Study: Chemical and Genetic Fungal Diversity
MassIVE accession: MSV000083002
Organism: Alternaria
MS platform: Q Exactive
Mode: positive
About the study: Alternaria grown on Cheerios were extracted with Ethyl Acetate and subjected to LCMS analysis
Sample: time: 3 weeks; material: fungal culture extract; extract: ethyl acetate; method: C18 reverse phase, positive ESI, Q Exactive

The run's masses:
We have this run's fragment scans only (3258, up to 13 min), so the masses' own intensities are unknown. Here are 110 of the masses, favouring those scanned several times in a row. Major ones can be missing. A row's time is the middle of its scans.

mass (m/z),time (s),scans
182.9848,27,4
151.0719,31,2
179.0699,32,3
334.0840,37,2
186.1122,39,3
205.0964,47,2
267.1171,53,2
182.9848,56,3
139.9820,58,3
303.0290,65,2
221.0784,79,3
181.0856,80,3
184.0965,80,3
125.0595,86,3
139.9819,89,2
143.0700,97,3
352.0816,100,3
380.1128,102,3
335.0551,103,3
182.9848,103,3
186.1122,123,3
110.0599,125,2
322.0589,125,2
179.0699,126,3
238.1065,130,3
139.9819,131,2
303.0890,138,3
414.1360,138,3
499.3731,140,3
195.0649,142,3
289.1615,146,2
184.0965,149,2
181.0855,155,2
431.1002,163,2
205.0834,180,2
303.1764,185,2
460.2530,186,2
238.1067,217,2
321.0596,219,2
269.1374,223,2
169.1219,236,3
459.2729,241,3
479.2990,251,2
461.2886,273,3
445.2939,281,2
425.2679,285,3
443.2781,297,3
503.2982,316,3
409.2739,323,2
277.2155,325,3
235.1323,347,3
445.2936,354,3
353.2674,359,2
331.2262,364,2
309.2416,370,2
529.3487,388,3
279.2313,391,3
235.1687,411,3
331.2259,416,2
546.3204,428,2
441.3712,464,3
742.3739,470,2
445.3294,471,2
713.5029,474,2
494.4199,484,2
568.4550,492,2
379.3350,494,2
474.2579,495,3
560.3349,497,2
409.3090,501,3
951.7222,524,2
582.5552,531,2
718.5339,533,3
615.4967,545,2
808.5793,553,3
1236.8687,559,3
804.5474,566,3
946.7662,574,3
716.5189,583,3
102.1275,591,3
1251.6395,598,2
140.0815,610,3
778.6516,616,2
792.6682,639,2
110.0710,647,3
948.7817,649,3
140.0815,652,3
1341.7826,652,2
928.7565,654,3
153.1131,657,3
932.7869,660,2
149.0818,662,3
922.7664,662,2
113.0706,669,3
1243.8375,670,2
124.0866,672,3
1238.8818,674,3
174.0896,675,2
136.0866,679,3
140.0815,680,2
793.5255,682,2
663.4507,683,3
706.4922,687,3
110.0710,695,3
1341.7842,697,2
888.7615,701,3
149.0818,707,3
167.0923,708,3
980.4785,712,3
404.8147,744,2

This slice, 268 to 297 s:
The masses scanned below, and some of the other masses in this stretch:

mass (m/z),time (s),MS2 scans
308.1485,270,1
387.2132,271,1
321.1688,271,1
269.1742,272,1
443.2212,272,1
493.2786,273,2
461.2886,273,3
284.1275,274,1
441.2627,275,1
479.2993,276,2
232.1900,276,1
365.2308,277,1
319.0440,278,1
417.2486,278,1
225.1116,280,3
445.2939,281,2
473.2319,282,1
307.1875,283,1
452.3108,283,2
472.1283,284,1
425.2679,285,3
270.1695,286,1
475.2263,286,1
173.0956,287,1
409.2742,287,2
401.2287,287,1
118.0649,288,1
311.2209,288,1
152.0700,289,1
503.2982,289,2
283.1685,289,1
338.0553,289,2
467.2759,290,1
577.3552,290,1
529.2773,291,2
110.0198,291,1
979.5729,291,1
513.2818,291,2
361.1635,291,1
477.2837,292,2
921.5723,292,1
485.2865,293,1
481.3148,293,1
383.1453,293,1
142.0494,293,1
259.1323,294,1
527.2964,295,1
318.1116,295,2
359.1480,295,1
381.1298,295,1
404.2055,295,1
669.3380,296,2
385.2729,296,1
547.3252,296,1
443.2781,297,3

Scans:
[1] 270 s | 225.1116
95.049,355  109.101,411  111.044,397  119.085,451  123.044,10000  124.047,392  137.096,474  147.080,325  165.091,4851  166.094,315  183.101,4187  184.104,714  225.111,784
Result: Likely formula C12H16O4 ([M+H]+, ion C12H17O4+).
Peak formulas, by exact mass: 109.101 C8H13+; 119.085 C9H11+; 123.044 C7H7O2+; 137.096 C9H13O+ (C3H4O3 lost); 165.091 C10H13O2+ (C2H4O2 lost); 183.101 C10H15O3+ (C2H2O lost); 225.111 C12H17O4+ precursor

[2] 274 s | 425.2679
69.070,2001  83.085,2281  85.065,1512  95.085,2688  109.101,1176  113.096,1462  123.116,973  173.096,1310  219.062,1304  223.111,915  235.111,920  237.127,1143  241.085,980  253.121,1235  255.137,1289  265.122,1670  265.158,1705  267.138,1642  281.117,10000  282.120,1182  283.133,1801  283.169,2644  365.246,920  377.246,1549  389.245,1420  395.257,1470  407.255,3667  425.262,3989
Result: Tentative composition C27H37O4+.
Peak formulas, by exact mass: 69.070 C5H9+; 83.085 C6H11+; 85.065 C5H9O+; 95.085 C7H11+; 109.101 C8H13+; 113.096 C7H13O+; 123.116 C9H15+; 173.096 C12H13O+; 223.111 C16H15O+; 235.111 C17H15O+; 237.127 C17H17O+; 241.085 C15H13O3+; 253.121 C17H17O2+; 255.137 C17H19O2+; 265.122 C18H17O2+; 265.158 C19H21O+; 267.138 C18H19O2+; 281.117 C18H17O3+; 283.133 C18H19O3+; 283.169 C19H23O2+; 365.246 C25H33O2+ (C2H4O2 lost); 377.246 C26H33O2+ (CH4O2 lost); 395.257 C26H35O3+ (CH2O lost)

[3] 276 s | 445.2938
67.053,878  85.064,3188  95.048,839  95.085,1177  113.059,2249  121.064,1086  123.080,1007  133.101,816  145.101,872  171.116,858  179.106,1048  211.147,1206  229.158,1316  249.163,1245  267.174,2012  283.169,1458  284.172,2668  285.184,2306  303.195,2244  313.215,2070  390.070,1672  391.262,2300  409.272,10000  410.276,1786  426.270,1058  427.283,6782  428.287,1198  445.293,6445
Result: Likely formula C27H40O5 ([M+H]+, ion C27H41O5+). Likely class: Steroids and steroid derivatives.
Peak formulas, by exact mass: 67.053 C5H7+; 85.064 C5H9O+; 95.085 C7H11+; 113.059 C6H9O2+; 121.064 C8H9O+; 123.080 C8H11O+; 133.101 C10H13+; 145.101 C11H13+; 171.116 C13H15+; 179.106 C11H15O2+; 211.147 C16H19+; 229.158 C16H21O+; 267.174 C19H23O+; 283.169 C19H23O2+; 285.184 C19H25O2+; 303.195 C19H27O3+; 313.215 C21H29O2+; 391.262 C27H35O2+ (3 H2O lost); 409.272 C27H37O3+ (2 H2O lost); 427.283 C27H39O4+ (H2O lost); 445.293 C27H41O5+ precursor

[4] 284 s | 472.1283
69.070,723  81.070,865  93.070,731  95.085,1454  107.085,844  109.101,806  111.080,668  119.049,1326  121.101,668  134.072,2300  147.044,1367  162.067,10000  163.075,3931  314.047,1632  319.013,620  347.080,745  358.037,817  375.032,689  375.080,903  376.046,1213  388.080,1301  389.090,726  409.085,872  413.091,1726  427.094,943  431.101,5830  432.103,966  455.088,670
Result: Low-mass fragments fit 121.101 C9H13+, 111.080 C7H11O+, 109.101 C8H13+, 107.085 C8H11+, 95.085 C7H11+, 93.070 C7H9+, 81.070 C6H9+, 69.070 C5H9+.

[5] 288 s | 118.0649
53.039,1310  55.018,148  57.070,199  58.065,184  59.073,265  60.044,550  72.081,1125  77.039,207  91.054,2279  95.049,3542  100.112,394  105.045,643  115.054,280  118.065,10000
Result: Composition C8H8N+; not identified further. A better scan would help confirm this.

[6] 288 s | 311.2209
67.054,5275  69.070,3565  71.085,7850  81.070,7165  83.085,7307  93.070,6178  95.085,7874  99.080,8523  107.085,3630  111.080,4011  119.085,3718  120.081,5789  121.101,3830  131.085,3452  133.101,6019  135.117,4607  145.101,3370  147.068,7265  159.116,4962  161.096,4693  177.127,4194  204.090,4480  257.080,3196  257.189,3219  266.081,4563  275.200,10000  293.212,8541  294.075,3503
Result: Mass differences fit 2 H2O to 275.200, 3 H2O to 257.189. Low-mass fragments fit 135.117 C10H15+, 133.101 C10H13+, 121.101 C9H13+, 120.081 C8H10N+, 119.085 C9H11+, 111.080 C7H11O+, 107.085 C8H11+, 99.080 C6H11O+, 95.085 C7H11+, 93.070 C7H9+, 83.085 C6H11+, 81.070 C6H9+, 71.085 C5H11+, 69.070 C5H9+, 67.054 C5H7+. Often a marker: 120.081 (phenylalanine immonium); isomers are possible.

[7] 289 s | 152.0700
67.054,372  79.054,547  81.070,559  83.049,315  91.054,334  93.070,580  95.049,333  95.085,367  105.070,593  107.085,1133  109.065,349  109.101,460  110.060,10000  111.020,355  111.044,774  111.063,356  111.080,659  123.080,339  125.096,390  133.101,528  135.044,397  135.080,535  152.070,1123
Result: Tentatively Acetaminophen, CC(=O)Nc1ccc(O)cc1 (C8H9NO2, [M+H]+).
Candidates for C8H9NO2 [M+H]+, with the chance of each: Acetaminophen, CC(=O)Nc1ccc(O)cc1, p=0.50; 3-Acetamidophenol, CC(=O)Nc1cccc(O)c1, p=0.13; N-(6-oxocyclohexa-1,4-dien-1-yl)acetamide, CC(=O)NC1=CCC=CC1=O, p=0.03; something else, p=0.34
Peak formulas, by exact mass: 79.054 C6H7+ (C2H3NO2 lost); 81.070 C6H9+ (C2HNO2 lost); 93.070 C7H9+ (CHNO2 lost); 110.060 C6H8NO+ (C2H2O lost); 111.044 C6H7O2+ (C2H3N lost); 152.070 C8H10NO2+ precursor

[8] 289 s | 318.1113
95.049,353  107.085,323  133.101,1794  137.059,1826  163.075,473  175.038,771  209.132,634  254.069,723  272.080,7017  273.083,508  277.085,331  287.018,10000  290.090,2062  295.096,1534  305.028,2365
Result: Low-mass fragments fit 137.059 C8H9O2+, 133.101 C10H13+.

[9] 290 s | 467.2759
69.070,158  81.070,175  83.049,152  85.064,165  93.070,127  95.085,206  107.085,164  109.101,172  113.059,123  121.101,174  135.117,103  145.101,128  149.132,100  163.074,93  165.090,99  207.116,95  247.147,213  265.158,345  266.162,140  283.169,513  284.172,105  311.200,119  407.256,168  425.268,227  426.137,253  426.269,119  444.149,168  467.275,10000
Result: Tentative composition C27H40NaO5+. This ion alone may not settle the call.
Peak formulas, by exact mass: 69.070 C5H9+; 81.070 C6H9+; 83.049 C5H7O+; 85.064 C5H9O+; 93.070 C7H9+; 95.085 C7H11+; 107.085 C8H11+; 109.101 C8H13+; 113.059 C6H9O2+; 121.101 C9H13+; 135.117 C10H15+; 145.101 C11H13+; 149.132 C11H17+; 165.090 C10H13O2+; 207.116 C16H15+; 247.147 C19H19+; 265.158 C19H21O+; 283.169 C19H23O2+; 311.200 C21H27O2+; 407.256 C27H35O3+; 425.268 C27H37O4+; 467.275 C27H40NaO5+ precursor

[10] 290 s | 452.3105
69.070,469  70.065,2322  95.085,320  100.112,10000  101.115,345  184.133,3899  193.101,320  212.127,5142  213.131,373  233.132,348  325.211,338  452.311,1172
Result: Likely formula C24H41N3O5 ([M+H]+, ion C24H42N3O5+). Likely class: Peptidomimetics.
Peak formulas, by exact mass: 69.070 C5H9+; 70.065 C4H8N+; 100.112 C6H14N+; 184.133 C10H18NO2+; 212.127 C11H18NO3+; 452.311 C24H42N3O5+ precursor

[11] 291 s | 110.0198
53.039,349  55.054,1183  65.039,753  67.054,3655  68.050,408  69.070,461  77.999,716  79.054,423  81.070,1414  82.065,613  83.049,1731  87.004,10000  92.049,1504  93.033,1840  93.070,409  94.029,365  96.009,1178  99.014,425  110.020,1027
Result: Low-mass fragments fit 65.039 C5H5+.

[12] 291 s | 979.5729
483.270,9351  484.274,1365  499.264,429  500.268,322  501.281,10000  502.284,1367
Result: Likely formula C27H42O7 ([2M+Na]+, ion C54H84NaO14+). This ion alone may not settle the call.
Peak formulas, by exact mass: 483.270 C27H40NaO6+; 501.281 C27H42NaO7+

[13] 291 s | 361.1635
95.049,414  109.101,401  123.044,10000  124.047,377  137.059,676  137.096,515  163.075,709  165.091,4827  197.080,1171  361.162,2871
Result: Likely formula C20H24O6 ([M+H]+, ion C20H25O6+).
Candidates for C20H24O6 [M+H]+, with the chance of each: CCCc1c(OCCCCc2cccc(O)c2O)ccc(C(=O)O)c1O, p=0.14; something else, p=0.86
Peak formulas, by exact mass: 95.049 C6H7O+; 109.101 C8H13+; 123.044 C7H7O2+; 137.059 C8H9O2+; 137.096 C9H13O+; 163.075 C10H11O2+; 165.091 C10H13O2+; 197.080 C10H13O4+; 361.162 C20H25O6+ precursor

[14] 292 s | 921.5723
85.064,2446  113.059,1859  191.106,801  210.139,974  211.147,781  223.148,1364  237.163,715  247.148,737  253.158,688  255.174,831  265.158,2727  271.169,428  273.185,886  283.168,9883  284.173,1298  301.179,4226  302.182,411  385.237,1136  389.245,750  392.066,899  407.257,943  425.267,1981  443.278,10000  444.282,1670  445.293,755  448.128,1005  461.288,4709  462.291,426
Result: Composition C54H81O12+; not identified further.
Peak formulas, by exact mass: 85.064 C5H9O+; 113.059 C6H9O2+; 191.106 C12H15O2+; 211.147 C16H19+; 223.148 C17H19+; 237.163 C18H21+; 247.148 C19H19+; 253.158 C18H21O+; 255.174 C18H23O+; 265.158 C19H21O+; 271.169 C18H23O2+; 273.185 C18H25O2+; 283.168 C19H23O2+; 301.179 C19H25O3+; 385.237 C24H33O4+; 389.245 C27H33O2+; 407.257 C27H35O3+; 425.267 C27H37O4+; 443.278 C27H39O5+; 445.293 C27H41O5+; 448.128 C29H20O5+•; 461.288 C27H41O6+

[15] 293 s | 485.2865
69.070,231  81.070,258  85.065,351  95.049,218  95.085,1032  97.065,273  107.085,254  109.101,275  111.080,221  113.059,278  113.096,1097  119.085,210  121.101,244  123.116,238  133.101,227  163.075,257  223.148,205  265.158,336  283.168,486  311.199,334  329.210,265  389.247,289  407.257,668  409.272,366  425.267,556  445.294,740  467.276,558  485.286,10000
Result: Likely formula C27H42O6 ([M+Na]+, ion C27H42NaO6+). A better scan would help confirm this.
Peak formulas, by exact mass: 69.070 C5H9+; 81.070 C6H9+; 85.065 C5H9O+; 95.049 C6H7O+; 95.085 C7H11+; 97.065 C6H9O+; 107.085 C8H11+; 109.101 C8H13+; 111.080 C7H11O+; 113.059 C6H9O2+; 113.096 C7H13O+; 119.085 C9H11+; 121.101 C9H13+; 123.116 C9H15+; 133.101 C10H13+; 163.075 C10H11O2+; 223.148 C17H19+; 265.158 C19H21O+; 283.168 C19H23O2+; 311.199 C21H27O2+; 329.210 C21H29O3+; 389.247 C27H33O2+; 407.257 C27H35O3+; 409.272 C27H37O3+; 425.267 C27H37O4+; 445.294 C27H41O5+ (HNaO lost); 467.276 C27H40NaO5+ (H2O lost); 485.286 C27H42NaO6+ precursor

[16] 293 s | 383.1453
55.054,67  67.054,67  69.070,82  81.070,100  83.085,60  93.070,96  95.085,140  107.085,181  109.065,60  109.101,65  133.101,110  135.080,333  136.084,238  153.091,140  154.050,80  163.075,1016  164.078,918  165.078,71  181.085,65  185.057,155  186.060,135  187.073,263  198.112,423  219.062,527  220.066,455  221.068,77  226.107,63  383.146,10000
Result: Appears at about the same time as scan 13, and the two masses fit one molecule, C20H24O6, as [M+H]+ there and [M+Na]+ here. So this ion is probably C20H24NaO6+.
Peak formulas, by exact mass: 55.054 C4H7+; 67.054 C5H7+; 69.070 C5H9+; 81.070 C6H9+; 83.085 C6H11+; 93.070 C7H9+; 95.085 C7H11+; 107.085 C8H11+; 109.065 C7H9O+; 109.101 C8H13+; 133.101 C10H13+; 135.080 C9H11O+; 153.091 C9H13O2+; 163.075 C10H11O2+; 181.085 C10H13O3+; 185.057 C10H10NaO2+; 187.073 C10H12NaO2+; 219.062 C10H12NaO4+; 383.146 C20H24NaO6+ precursor

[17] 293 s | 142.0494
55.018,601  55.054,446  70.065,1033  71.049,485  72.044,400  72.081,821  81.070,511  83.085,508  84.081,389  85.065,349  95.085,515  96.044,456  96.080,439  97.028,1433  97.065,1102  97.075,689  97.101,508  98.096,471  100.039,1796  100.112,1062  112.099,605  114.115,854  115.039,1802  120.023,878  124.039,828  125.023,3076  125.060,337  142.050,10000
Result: Likely formula C6H7NO3 ([M+H]+, ion C6H8NO3+). A better scan would help confirm this.
Candidates for C6H7NO3 [M+H]+, with the chance of each: azepane-2,4,5-trione, O=C1CC(=O)C(=O)CCN1, p=0.05; 4-acetyl-3-hydroxy-1,2-dihydropyrrol-5-one, CC(=O)C1=C(O)CNC1=O, p=0.03; 4-hydroxy-6-oxo-2,3-dihydro-1H-pyridine-5-carbaldehyde, O=CC1=C(O)CCNC1=O, p=0.03; 3-acetyl-4-hydroxy-1,2-dihydropyrrol-5-one, CC(=O)C1=C(O)C(=O)NC1, p=0.03; something else, p=0.86
Peak formulas, by exact mass: 55.018 C3H3O+ (C3H5NO2 lost); 55.054 C4H7+ (C2HNO3 lost); 70.065 C4H8N+ (C2O3 lost); 71.049 C4H7O+ (C2HNO2 lost); 72.044 C3H6NO+ (C3H2O2 lost); 96.044 C5H6NO+ (CH2O2 lost); 97.028 C5H5O2+ (CH3NO lost); 100.039 C4H6NO2+ (C2H2O lost); 115.039 C5H7O3+ (HCN lost); 124.039 C6H6NO2+ (H2O lost); 125.023 C6H5O3+ (NH3 lost); 142.050 C6H8NO3+ precursor

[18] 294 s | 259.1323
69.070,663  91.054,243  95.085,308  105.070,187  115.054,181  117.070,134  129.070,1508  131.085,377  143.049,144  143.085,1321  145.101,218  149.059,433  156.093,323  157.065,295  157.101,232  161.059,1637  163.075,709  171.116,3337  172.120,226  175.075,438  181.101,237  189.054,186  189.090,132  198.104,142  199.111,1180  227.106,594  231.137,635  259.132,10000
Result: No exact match. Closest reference: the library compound, COC(=O)C1=CC(O)C23OOC1CC2(C)CCC3C(C)C ([M+H-2H2O]+ 261.1485), shifted by -2.0157 (-H2). (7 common, 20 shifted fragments) That gives C16H19O3+. The link is tentative.
Peak formulas, by exact mass: 91.054 C7H7+; 95.085 C7H11+; 105.070 C8H9+; 115.054 C9H7+; 117.070 C9H9+; 129.070 C10H9+; 131.085 C10H11+; 143.049 C10H7O+; 143.085 C11H11+; 145.101 C11H13+; 149.059 C9H9O2+; 157.065 C11H9O+; 157.101 C12H13+; 161.059 C10H9O2+ (C6H10O lost); 163.075 C10H11O2+ (C6H8O lost); 171.116 C13H15+ (C3H4O3 lost); 175.075 C11H11O2+ (C5H8O lost); 181.101 C14H13+ (C2H6O3 lost); 189.090 C12H13O2+ (C4H6O lost); 199.111 C14H15O+ (C2H4O2 lost); 227.106 C15H15O2+ (CH4O lost); 231.137 C15H19O2+ (CO lost); 259.132 C16H19O3+ precursor

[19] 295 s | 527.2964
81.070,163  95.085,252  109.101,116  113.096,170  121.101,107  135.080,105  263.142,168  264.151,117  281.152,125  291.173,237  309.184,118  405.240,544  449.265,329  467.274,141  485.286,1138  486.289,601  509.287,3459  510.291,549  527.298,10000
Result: Likely formula C29H44O7 ([M+Na]+, ion C29H44NaO7+).
Peak formulas, by exact mass: 81.070 C6H9+; 95.085 C7H11+; 113.096 C7H13O+; 263.142 C19H19O+; 449.265 C27H38NaO4+ (C2H6O3 lost); 485.286 C27H42NaO6+ (C2H2O lost); 509.287 C29H42NaO6+ (H2O lost); 527.298 C29H44NaO7+ precursor

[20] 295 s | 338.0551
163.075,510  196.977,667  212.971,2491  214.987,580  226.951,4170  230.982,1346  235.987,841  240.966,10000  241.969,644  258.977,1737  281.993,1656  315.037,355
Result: Reads as inorganic or metal-containing ion.

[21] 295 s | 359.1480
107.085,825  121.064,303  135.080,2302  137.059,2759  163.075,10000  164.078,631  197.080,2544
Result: Likely formula C20H22O6 ([M+H]+, ion C20H23O6+).
Peak formulas, by exact mass: 107.085 C8H11+; 135.080 C9H11O+; 137.059 C8H9O2+; 163.075 C10H11O2+; 197.080 C10H13O4+

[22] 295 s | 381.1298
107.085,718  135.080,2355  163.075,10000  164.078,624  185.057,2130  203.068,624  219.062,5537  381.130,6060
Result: Elutes with scan 21, and the two masses fit one molecule, C20H22O6, as [M+H]+ there and [M+Na]+ here. So this ion is probably C20H22NaO6+.
Peak formulas, by exact mass: 107.085 C8H11+; 135.080 C9H11O+; 163.075 C10H11O2+; 185.057 C10H10NaO2+; 203.068 C10H12NaO3+; 219.062 C10H12NaO4+; 381.130 C20H22NaO6+ precursor

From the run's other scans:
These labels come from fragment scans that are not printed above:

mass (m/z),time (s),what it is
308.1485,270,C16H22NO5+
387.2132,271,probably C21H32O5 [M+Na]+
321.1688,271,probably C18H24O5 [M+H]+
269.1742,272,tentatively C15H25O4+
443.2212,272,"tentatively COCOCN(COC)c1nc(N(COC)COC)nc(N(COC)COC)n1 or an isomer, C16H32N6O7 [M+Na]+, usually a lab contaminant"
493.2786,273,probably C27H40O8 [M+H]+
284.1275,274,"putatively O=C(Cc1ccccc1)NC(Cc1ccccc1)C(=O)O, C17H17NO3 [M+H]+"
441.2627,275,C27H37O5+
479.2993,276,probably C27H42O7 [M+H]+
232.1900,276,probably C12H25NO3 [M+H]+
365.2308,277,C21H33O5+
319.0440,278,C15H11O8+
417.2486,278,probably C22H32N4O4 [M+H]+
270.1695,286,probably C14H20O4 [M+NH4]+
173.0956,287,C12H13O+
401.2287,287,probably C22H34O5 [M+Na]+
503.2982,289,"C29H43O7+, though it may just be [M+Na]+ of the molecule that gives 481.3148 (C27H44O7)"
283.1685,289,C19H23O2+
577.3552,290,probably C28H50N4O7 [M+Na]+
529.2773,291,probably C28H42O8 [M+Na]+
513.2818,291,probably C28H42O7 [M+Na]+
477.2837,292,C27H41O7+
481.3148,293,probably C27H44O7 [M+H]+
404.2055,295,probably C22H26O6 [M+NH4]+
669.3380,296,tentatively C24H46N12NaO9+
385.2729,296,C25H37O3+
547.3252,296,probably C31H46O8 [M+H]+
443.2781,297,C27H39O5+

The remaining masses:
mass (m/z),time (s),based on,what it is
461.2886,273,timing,probably [M+H-H2O]+ of the molecule that gives 479.2993 (C27H42O7)
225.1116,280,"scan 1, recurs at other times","probably C12H16O4 [M+H]+ (perhaps background, or a peak's tail)"
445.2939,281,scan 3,probably C27H40O5 [M+H]+
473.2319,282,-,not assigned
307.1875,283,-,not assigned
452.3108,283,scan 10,probably C24H41N3O5 [M+H]+
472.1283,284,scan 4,not assigned
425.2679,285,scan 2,tentatively C27H37O4+
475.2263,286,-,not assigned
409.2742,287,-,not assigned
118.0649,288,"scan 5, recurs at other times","probably C8H8N+ (perhaps background, or a peak's tail)"
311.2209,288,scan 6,not assigned
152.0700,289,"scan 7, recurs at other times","tentatively Acetaminophen, C8H9NO2 [M+H]+ (perhaps background, or a peak's tail)"
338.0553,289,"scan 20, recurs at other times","probably an inorganic or metal-containing ion (perhaps background, or a peak's tail)"
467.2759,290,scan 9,tentatively C27H40NaO5+
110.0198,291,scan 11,not assigned
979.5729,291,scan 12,probably C27H42O7 [2M+Na]+
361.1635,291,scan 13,probably C20H24O6 [M+H]+
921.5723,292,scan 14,C54H81O12+
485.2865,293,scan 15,probably C27H42O6 [M+Na]+
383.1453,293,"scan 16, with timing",probably [M+Na]+ of the molecule that gives 361.1635 (C20H24O6)
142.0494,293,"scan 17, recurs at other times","probably C6H7NO3 [M+H]+ (perhaps background, or a peak's tail)"
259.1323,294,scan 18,C16H19O3+
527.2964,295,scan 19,probably C29H44O7 [M+Na]+
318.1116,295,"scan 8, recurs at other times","not assigned (perhaps background, or a peak's tail)"
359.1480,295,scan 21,probably C20H22O6 [M+H]+
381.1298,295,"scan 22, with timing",probably [M+Na]+ of the molecule that gives 359.1480 (C20H22O6)

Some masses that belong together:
- At 276 s, 2 masses probably come from one molecule, C27H42O7: 479.2993 [M+H]+ and 461.2886 [M+H-H2O]+.
- At 291 s, 2 masses probably come from one molecule, C20H24O6: 361.1635 [M+H]+ and 383.1453 [M+Na]+.
- At 295 s, 2 masses probably come from one molecule, C20H22O6: 359.1480 [M+H]+ and 381.1298 [M+Na]+.